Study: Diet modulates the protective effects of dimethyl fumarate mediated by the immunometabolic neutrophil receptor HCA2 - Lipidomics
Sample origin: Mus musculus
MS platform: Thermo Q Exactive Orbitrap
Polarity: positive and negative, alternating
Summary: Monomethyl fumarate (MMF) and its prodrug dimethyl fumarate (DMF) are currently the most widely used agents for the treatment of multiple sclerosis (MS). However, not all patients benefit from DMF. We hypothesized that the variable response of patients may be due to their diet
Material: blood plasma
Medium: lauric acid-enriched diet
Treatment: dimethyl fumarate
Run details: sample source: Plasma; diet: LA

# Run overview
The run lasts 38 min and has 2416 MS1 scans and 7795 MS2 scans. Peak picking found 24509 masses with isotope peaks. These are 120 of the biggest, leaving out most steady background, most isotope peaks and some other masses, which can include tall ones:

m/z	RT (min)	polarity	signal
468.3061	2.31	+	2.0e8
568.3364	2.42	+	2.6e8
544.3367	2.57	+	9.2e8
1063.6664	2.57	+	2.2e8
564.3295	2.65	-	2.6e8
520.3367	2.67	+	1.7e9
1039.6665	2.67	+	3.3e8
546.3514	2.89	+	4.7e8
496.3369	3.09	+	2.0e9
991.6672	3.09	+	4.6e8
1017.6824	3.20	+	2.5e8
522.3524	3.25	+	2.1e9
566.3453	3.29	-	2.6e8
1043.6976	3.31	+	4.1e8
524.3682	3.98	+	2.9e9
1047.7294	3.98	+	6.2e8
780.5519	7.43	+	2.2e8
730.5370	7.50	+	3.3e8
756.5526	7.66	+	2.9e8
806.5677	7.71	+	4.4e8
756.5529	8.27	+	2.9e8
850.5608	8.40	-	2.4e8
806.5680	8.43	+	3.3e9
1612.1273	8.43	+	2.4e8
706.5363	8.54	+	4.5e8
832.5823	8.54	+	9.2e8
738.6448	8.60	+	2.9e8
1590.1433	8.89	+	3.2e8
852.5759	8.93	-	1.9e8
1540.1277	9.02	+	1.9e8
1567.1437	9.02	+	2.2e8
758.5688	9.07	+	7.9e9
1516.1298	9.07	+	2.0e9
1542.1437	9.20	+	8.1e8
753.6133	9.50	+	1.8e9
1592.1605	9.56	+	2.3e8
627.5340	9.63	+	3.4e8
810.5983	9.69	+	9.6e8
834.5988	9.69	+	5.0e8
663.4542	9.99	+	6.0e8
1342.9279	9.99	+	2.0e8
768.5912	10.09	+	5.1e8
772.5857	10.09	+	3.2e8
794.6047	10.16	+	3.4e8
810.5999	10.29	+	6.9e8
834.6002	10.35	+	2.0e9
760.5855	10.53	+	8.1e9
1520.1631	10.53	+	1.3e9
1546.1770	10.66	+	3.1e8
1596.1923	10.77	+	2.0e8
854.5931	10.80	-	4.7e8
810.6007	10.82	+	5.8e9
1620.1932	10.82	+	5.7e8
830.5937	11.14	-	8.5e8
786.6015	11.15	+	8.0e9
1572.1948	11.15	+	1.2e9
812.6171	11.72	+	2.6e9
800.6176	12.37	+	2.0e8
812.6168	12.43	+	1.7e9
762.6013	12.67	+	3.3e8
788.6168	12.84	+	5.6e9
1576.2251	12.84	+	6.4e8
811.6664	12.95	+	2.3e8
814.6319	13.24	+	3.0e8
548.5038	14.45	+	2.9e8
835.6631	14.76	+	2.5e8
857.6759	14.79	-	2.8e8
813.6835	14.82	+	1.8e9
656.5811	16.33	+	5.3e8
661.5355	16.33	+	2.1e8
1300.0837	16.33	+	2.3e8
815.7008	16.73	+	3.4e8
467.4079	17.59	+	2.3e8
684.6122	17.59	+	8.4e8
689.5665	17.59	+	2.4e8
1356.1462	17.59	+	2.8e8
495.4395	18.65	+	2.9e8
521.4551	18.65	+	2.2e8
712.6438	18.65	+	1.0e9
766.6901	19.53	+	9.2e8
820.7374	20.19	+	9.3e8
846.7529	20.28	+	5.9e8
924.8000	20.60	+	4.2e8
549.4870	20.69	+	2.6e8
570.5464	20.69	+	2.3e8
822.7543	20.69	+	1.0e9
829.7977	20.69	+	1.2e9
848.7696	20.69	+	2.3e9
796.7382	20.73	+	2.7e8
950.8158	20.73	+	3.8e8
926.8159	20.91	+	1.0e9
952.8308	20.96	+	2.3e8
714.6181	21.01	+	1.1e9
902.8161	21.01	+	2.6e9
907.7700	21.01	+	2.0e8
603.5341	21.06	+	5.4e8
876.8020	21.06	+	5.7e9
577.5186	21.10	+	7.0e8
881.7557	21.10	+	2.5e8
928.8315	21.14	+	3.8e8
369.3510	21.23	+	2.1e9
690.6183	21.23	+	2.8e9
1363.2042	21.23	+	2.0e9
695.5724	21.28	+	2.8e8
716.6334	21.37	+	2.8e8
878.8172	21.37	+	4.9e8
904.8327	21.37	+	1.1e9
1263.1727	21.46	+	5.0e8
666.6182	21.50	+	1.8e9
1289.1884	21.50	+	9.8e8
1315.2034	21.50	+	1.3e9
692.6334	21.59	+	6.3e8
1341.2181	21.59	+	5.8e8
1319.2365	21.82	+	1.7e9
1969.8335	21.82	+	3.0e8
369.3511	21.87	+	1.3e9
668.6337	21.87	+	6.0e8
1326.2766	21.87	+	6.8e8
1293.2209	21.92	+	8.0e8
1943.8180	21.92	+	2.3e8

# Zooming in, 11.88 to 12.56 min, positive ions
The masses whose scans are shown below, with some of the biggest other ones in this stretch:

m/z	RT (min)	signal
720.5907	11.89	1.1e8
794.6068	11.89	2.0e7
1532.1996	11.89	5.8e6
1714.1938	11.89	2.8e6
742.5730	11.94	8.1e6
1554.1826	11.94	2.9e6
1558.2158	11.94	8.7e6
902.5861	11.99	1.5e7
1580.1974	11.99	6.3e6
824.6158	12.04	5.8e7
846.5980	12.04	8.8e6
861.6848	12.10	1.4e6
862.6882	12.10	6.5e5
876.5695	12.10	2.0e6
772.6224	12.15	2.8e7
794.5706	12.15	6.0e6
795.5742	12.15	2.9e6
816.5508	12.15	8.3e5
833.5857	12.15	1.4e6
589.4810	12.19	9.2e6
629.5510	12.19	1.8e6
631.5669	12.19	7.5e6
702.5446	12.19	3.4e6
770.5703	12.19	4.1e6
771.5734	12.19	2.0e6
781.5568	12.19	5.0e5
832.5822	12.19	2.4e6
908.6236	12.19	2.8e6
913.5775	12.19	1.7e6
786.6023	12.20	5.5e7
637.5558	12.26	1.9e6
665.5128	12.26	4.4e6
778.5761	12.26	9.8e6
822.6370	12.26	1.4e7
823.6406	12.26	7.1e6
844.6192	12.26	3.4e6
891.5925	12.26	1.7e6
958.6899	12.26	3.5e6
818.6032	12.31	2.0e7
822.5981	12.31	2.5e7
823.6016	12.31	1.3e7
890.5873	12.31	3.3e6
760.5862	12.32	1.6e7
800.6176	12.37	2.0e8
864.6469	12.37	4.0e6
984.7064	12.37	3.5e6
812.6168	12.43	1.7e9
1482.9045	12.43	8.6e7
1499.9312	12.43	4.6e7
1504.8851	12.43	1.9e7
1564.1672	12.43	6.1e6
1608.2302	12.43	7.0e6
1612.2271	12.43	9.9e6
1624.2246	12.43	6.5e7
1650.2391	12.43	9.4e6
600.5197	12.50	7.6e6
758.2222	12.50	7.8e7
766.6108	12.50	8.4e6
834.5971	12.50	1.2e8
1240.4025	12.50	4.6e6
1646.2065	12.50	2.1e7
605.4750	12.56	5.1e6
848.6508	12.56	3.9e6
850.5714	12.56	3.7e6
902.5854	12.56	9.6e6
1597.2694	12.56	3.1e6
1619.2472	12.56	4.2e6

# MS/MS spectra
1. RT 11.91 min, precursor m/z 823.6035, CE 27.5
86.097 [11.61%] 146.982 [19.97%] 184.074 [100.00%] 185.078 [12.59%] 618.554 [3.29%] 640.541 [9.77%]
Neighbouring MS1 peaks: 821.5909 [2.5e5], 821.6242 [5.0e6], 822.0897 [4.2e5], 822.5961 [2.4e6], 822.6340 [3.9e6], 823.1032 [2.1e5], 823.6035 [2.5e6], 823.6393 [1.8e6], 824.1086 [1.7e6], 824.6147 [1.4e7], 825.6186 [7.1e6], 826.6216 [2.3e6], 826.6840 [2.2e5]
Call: Tentative composition C47H85NO8P+.

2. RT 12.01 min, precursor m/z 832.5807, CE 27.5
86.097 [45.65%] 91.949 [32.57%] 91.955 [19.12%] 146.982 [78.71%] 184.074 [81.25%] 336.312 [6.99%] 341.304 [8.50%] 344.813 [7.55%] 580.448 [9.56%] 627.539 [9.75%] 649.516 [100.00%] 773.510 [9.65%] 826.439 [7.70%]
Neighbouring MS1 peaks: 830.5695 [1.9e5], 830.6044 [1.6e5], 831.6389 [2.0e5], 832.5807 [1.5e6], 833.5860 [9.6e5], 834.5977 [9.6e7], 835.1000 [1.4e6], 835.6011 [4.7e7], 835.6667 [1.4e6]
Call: C46H84NNaO8P+; most likely C46H84NO8P as [M+Na]+. No structure assigned. (p = 0.94). Likely class: Glycerophospholipids.
Fragment ions:
773.510 C43H75NaO8P+ (loss of C3H9N)
341.304 C21H41O3+
146.982 C2H5NaO4P+
86.097 C5H12N+

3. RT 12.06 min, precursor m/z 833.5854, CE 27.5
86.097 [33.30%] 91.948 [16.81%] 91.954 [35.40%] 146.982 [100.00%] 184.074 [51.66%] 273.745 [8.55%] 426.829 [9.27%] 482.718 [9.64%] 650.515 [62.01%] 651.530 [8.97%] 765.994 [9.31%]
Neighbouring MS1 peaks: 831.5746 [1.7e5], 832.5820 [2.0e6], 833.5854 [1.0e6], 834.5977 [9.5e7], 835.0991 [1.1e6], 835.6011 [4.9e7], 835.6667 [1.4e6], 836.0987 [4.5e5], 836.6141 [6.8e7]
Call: Likely the lipid PC 38:4 (C46H84NO8P, [M+Na]+). What was isolated is the M+1 isotope of that ion. (p = 0.87)

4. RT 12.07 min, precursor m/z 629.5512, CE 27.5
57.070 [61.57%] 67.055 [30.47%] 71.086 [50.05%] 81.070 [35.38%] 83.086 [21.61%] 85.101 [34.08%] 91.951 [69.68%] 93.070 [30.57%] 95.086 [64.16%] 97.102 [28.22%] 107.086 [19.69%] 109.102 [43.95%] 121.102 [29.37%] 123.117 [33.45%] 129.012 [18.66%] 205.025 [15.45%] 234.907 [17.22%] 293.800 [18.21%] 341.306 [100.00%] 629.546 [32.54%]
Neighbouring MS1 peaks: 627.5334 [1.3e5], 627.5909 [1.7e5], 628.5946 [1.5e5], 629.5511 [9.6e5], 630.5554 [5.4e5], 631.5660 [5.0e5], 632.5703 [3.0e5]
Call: Tentative composition C41H73O4+.
Fragment ions:
629.546 precursor
341.306 C21H41O3+
123.117 C9H15+
121.102 C9H13+
109.102 C8H13+
107.086 C8H11+
97.102 C7H13+
95.086 C7H11+
93.070 C7H9+
85.101 C6H13+
83.086 C6H11+
81.070 C6H9+
71.086 C5H11+
67.055 C5H7+
57.070 C4H9+

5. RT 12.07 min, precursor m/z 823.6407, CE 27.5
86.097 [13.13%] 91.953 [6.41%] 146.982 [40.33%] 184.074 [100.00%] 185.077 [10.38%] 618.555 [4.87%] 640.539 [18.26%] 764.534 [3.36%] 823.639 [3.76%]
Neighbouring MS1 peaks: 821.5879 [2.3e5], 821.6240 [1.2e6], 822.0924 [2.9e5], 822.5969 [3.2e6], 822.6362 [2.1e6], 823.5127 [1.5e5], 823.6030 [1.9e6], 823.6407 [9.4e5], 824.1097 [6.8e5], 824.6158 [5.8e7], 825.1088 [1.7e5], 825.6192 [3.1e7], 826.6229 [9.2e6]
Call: Likely the lipid PC O-40:5 (C48H88NO7P, [M+H]+). What was isolated is the M+1 isotope of that ion. (p = 0.88) The spectrum may be mixed.

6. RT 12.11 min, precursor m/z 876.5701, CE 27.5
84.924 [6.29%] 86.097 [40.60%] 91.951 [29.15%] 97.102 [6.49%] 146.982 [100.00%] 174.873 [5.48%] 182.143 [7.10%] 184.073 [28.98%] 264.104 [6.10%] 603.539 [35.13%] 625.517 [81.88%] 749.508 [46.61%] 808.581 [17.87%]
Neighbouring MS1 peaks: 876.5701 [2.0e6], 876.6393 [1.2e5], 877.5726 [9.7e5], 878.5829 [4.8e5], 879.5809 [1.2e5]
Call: By mass alone: 97.102 C7H13+, 86.097 C5H12N+.

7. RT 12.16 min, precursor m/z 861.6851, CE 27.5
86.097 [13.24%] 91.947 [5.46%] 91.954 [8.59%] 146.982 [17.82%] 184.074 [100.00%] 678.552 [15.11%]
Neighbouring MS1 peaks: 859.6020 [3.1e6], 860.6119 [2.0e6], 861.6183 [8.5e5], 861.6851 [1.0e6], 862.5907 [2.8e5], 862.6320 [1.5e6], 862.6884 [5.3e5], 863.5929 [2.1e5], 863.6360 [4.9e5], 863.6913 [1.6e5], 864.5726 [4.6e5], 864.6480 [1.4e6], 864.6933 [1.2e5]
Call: Likely the lipid SM 46:6;O2 (C51H93N2O6P, [M+H]+). (p = 0.79).
Fragment ions:
184.074 C5H15NO4P+
86.097 C5H12N+

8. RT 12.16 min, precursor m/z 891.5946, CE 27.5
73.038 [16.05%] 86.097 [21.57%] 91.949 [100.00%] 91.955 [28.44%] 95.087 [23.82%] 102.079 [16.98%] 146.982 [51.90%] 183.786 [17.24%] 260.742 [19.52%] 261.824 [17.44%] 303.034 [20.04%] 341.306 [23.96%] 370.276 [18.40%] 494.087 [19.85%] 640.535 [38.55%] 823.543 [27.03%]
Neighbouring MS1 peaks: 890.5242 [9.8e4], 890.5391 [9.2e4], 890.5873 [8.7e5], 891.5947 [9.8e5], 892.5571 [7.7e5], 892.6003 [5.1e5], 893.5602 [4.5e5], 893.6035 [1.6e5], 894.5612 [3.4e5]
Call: By mass alone: 95.087 C7H11+, 86.097 C5H12N+.

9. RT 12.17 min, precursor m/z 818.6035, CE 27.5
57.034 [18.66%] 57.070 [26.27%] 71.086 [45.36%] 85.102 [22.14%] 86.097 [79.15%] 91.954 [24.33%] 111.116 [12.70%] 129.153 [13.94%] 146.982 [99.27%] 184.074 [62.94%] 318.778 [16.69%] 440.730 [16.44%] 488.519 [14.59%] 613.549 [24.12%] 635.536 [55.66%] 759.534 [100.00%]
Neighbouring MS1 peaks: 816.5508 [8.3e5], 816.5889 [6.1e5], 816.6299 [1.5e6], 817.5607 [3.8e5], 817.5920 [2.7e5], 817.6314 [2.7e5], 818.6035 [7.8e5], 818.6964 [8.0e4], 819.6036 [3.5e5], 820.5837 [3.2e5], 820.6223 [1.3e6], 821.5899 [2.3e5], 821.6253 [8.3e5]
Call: Losses from the precursor: C3H9N to 759.534. By mass alone: 86.097 C5H12N+, 85.102 C6H13+, 71.086 C5H11+, 57.070 C4H9+, 57.034 C3H5O+.

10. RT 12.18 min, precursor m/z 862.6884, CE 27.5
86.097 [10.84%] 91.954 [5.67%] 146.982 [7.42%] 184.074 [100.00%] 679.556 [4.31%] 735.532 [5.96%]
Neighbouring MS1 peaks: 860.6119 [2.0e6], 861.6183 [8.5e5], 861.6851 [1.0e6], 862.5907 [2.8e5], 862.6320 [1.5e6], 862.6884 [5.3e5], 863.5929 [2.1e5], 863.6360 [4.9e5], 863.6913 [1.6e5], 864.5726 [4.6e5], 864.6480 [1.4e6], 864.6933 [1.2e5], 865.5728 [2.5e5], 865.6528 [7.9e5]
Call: Likely the lipid SM 46:6;O2 (C51H93N2O6P, [M+H]+). What was isolated is the M+1 isotope of that ion. (p = 0.74) The spectrum may be mixed.

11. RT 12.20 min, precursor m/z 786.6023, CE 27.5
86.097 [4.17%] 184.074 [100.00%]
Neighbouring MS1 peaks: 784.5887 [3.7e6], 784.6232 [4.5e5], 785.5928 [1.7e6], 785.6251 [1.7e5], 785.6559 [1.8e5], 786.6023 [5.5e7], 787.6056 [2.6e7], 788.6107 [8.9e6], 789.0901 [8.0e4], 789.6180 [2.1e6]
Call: Composition C44H85NO8P+; not identified further. (p = 1.00). Likely class: Glycerophospholipids.
Fragment ions:
184.074 C5H15NO4P+
86.097 C5H12N+

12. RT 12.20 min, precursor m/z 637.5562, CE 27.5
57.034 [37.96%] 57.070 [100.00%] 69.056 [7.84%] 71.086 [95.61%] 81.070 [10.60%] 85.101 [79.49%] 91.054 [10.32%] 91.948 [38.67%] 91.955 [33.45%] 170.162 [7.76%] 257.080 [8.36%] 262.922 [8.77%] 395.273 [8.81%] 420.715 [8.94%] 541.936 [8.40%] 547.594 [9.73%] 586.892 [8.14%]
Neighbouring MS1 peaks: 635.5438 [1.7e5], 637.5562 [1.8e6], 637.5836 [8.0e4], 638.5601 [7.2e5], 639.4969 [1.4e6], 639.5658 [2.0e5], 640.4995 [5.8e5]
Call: Ranked ion formulas (unconfirmed): C43H73O3+, score 0.49. By mass alone: 91.054 C7H7+, 85.101 C6H13+, 81.070 C6H9+, 71.086 C5H11+, 57.070 C4H9+, 57.034 C3H5O+.

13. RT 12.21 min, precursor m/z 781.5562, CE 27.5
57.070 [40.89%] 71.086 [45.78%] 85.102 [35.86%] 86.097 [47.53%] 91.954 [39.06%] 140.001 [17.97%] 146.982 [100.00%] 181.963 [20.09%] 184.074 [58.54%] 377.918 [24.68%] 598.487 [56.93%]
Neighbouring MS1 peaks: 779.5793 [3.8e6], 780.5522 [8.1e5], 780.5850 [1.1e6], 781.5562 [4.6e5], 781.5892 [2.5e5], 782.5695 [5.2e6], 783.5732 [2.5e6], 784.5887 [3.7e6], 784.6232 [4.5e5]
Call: By mass alone: 86.097 C5H12N+, 85.102 C6H13+, 71.086 C5H11+, 57.070 C4H9+.

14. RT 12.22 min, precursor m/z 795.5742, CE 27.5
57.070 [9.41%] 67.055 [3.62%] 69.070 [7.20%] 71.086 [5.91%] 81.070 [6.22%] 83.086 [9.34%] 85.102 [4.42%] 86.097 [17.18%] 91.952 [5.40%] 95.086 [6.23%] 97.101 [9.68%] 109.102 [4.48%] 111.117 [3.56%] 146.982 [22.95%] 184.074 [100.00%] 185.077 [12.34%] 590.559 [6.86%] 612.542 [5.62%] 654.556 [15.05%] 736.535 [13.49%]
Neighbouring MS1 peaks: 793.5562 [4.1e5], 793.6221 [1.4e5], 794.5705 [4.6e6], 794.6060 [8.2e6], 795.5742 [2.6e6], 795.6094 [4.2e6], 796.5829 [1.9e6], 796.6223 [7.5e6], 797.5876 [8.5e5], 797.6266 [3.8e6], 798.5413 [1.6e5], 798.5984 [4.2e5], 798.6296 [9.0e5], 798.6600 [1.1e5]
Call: Tentative composition C45H81NO8P+. (p = 0.88) Likely class: Glycerophospholipids. What was isolated is the M+1 isotope of that ion. The spectrum may be mixed.

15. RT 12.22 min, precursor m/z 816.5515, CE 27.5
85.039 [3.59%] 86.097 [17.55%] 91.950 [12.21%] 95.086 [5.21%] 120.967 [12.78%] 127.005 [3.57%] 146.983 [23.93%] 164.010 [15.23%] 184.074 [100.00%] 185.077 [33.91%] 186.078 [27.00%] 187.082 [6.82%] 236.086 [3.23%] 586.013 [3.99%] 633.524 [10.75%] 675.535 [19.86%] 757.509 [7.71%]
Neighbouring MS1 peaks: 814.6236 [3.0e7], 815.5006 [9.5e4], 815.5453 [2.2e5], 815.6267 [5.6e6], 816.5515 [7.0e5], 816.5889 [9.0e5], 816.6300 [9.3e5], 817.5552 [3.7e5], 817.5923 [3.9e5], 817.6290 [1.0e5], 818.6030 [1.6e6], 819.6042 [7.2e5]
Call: Tentative composition C45H80NNaO8P+. (p = 0.62) Likely class: Glycerophospholipids. The spectrum may be mixed.
Fragment ions:
164.010 C2H8NNaO4P+
146.983 C2H5NaO4P+
95.086 C7H11+
86.097 C5H12N+

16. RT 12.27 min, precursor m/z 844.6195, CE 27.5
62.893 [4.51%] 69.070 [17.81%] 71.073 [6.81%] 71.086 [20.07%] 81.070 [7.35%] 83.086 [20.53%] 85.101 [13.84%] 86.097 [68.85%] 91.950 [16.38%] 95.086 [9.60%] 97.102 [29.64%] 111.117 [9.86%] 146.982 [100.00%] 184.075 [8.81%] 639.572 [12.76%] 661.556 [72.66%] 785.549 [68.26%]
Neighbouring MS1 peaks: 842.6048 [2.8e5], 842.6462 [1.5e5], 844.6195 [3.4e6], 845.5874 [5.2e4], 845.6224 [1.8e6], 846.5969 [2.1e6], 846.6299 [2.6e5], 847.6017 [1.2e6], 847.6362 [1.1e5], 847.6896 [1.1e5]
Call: C48H88NNaO7P+; most likely C48H88NO7P as [M+Na]+. No structure assigned. (p = 0.83).
Fragment ions:
785.549 C45H79NaO7P+ (loss of C3H9N)
146.982 C2H5NaO4P+
111.117 C8H15+
97.102 C7H13+
95.086 C7H11+
86.097 C5H12N+
85.101 C6H13+
83.086 C6H11+
81.070 C6H9+
71.086 C5H11+
69.070 C5H9+

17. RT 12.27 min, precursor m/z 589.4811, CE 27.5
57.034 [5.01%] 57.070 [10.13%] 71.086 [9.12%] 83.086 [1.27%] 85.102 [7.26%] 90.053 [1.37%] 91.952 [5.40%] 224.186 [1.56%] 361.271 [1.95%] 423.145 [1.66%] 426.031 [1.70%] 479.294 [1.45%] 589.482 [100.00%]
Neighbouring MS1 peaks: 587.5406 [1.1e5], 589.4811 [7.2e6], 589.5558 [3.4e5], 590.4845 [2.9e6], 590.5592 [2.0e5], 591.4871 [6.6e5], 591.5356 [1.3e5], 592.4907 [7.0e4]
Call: By mass alone: 85.102 C6H13+, 83.086 C6H11+, 71.086 C5H11+, 57.070 C4H9+, 57.034 C3H5O+.

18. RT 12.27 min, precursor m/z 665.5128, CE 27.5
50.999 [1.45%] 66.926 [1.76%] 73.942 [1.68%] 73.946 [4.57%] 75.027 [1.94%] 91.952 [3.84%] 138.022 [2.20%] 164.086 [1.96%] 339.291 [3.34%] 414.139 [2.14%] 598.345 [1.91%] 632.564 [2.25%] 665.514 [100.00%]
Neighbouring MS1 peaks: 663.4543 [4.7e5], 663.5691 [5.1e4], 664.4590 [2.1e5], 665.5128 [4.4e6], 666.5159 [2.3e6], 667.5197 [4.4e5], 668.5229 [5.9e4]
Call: Tentative composition C41H70NaO5+. Another ion of the same compound would help confirm this.

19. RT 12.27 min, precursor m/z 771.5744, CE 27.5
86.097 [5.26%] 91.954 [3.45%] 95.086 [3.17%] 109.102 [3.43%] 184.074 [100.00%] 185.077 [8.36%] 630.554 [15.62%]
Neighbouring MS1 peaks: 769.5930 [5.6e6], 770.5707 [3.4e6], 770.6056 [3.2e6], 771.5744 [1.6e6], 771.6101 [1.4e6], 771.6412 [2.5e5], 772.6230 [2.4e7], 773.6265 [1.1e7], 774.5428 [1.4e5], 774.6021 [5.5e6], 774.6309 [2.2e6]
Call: Composition C43H81NO8P+; not identified further. What was isolated is the M+1 isotope of that ion. (p = 0.95) The spectrum may be mixed.

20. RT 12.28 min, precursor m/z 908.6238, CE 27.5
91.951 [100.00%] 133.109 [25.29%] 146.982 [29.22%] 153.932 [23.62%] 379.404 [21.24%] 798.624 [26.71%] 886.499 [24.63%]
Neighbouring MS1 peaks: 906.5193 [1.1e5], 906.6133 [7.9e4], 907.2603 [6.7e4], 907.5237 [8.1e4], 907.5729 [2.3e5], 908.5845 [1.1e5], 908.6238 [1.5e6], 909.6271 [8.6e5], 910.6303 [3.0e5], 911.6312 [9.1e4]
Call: Tentative composition C47H91NO13P+. Another ion of the same compound would help confirm this. Much of the strong signal is not assigned to this ion.

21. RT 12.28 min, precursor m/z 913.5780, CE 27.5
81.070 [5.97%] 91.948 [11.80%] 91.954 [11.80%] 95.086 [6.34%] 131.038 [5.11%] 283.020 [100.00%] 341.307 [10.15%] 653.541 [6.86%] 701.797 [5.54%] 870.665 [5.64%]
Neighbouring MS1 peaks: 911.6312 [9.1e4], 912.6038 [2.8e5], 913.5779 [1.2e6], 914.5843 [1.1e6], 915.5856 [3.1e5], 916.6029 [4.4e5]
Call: Likely the lipid PI 38:2 (C47H87O13P, [M+Na]+). (p = 0.73).
Fragment ions:
341.307 C21H41O3+
283.020 C6H13NaO9P+
95.086 C7H11+
81.070 C6H9+

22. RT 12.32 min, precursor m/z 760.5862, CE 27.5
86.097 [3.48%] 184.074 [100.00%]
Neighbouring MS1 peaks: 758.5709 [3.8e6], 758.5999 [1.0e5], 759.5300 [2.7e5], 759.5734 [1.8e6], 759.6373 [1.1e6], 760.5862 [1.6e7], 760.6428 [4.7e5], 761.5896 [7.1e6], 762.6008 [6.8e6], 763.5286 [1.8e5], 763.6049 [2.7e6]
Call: C42H83NO8P+; most likely C42H82NO8P as [M+H]+. No structure assigned. (p = 0.94). Likely class: Glycerophospholipids.
Fragment ions:
184.074 C5H15NO4P+

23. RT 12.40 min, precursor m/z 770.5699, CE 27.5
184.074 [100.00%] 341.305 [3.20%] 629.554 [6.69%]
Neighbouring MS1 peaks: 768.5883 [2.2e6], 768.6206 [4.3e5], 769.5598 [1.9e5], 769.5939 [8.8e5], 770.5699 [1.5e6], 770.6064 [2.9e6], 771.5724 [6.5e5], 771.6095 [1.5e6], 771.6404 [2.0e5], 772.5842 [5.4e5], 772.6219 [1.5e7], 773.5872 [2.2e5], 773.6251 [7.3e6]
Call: Composition C43H81NO8P+; not identified further. (p = 1.00).
Fragment ions:
629.554 C41H73O4+ (loss of C2H8NO4P)
184.074 C5H15NO4P+

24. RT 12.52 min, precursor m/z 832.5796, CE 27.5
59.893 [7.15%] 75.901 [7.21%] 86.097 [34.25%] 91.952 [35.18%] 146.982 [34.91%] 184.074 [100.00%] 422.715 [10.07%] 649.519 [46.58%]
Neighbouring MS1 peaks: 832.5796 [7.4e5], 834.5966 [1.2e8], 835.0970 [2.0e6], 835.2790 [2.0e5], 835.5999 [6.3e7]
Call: C48H83NO8P+; most likely C48H82NO8P as [M+H]+. No structure assigned. (p = 0.87). Likely class: Glycerophospholipids. A better scan would help confirm this.
Fragment ions:
184.074 C5H15NO4P+
86.097 C5H12N+

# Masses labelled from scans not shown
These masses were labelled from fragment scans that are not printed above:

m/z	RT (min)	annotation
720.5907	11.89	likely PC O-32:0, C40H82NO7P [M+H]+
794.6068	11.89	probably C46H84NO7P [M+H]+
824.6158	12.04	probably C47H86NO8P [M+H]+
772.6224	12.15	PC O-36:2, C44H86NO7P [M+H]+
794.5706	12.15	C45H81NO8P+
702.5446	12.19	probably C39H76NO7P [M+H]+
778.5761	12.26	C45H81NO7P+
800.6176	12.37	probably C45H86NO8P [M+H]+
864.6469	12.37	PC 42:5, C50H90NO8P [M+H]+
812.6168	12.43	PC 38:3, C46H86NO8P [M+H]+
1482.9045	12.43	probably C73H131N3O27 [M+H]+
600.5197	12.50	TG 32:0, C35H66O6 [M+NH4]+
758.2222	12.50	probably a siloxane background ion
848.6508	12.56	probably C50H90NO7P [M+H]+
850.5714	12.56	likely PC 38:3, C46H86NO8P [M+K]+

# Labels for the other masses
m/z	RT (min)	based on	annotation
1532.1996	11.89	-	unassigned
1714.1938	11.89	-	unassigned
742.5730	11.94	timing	probably [M+Na]+ of the molecule that gives 720.5907 (likely PC O-32:0)
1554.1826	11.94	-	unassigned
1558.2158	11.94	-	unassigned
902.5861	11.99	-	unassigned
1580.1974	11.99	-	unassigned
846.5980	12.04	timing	probably [M+Na]+ of the molecule that gives 824.6158 (C47H86NO8P)
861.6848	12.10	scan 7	likely SM 46:6;O2, C51H93N2O6P [M+H]+
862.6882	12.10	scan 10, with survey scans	probably an isotope peak of 861.6848
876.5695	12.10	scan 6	unassigned
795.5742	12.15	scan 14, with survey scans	probably an isotope peak of 794.5706
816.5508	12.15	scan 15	tentatively C45H80NNaO8P+ (the spectrum may be mixed)
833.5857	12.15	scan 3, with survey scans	probably an isotope peak of 832.5822
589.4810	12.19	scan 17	unassigned
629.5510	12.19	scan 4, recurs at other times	tentatively C41H73O4+ (perhaps background, or a peak's tail)
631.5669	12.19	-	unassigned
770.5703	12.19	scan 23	C43H81NO8P+
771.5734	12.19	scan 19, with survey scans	probably an isotope peak of 770.5703
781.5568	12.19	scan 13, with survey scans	probably an isotope peak of 780.5511
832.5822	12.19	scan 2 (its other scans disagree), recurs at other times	probably C46H84NO8P [M+Na]+ (perhaps background, or a peak's tail)
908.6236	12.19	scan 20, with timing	probably [M+NH4]+ of the molecule that gives 913.5775 (likely PI 38:2)
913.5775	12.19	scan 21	likely PI 38:2, C47H87O13P [M+Na]+
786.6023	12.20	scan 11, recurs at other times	C44H85NO8P+ (perhaps background, or a peak's tail)
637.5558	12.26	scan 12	unassigned
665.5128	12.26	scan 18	tentatively C41H70NaO5+
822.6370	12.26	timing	probably [M+H]+ of the molecule that gives 844.6192 (C48H88NO7P)
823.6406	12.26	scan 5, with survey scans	probably an isotope peak of 822.6370
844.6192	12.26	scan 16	probably C48H88NO7P [M+Na]+
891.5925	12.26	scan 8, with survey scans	probably an isotope peak of 890.5873
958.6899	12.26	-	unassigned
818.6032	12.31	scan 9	unassigned
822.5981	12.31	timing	probably [M+Na]+ of the molecule that gives 800.6176 (C45H86NO8P)
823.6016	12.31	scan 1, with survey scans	probably an isotope peak of 822.5981
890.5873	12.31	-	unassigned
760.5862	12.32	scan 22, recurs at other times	probably C42H82NO8P [M+H]+ (perhaps background, or a peak's tail)
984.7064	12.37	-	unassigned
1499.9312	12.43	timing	probably [M+NH4]+ of the molecule that gives 1482.9045 (C73H131N3O27)
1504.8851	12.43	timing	probably [M+Na]+ of the molecule that gives 1482.9045 (C73H131N3O27)
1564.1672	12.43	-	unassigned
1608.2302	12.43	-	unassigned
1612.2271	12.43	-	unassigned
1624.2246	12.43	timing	probably [2M+H]+ of the molecule that gives 812.6168 (PC 38:3)
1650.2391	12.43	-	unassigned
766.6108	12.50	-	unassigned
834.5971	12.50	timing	probably [M+Na]+ of the molecule that gives 812.6168 (PC 38:3)
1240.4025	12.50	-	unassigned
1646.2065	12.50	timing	probably [2M+Na]+ of the molecule that gives 812.6168 (PC 38:3)
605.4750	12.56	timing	probably [M+Na]+ of the molecule that gives 600.5197 (TG 32:0)
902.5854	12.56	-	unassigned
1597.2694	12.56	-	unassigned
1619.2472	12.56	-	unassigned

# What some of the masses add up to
- At 11.89 min, 2 masses probably come from one molecule, likely PC O-32:0 (C40H82NO7P): 720.5907 [M+H]+ and 742.5730 [M+Na]+.
- At 12.04 min, 2 masses probably come from one molecule, C47H86NO8P: 824.6158 [M+H]+ and 846.5980 [M+Na]+.
- At 12.19 min, 2 masses probably come from one molecule, likely PI 38:2 (C47H87O13P): 913.5775 [M+Na]+ and 908.6236 [M+NH4]+.
- At 12.26 min, 2 masses probably come from one molecule, C48H88NO7P: 844.6192 [M+Na]+ and 822.6370 [M+H]+.
- At 12.37 min, 2 masses probably come from one molecule, C45H86NO8P: 800.6176 [M+H]+ and 822.5981 [M+Na]+.
- At 12.43 min, 4 masses probably come from one molecule, PC 38:3 (C46H86NO8P): 812.6168 [M+H]+, 834.5971 [M+Na]+, 1624.2246 [2M+H]+ and 1646.2065 [2M+Na]+.
- At 12.43 min, 3 masses probably come from one molecule, C73H131N3O27: 1482.9045 [M+H]+, 1504.8851 [M+Na]+ and 1499.9312 [M+NH4]+.
- At 12.50 min, 2 masses probably come from one molecule, TG 32:0 (C35H66O6): 600.5197 [M+NH4]+ and 605.4750 [M+Na]+.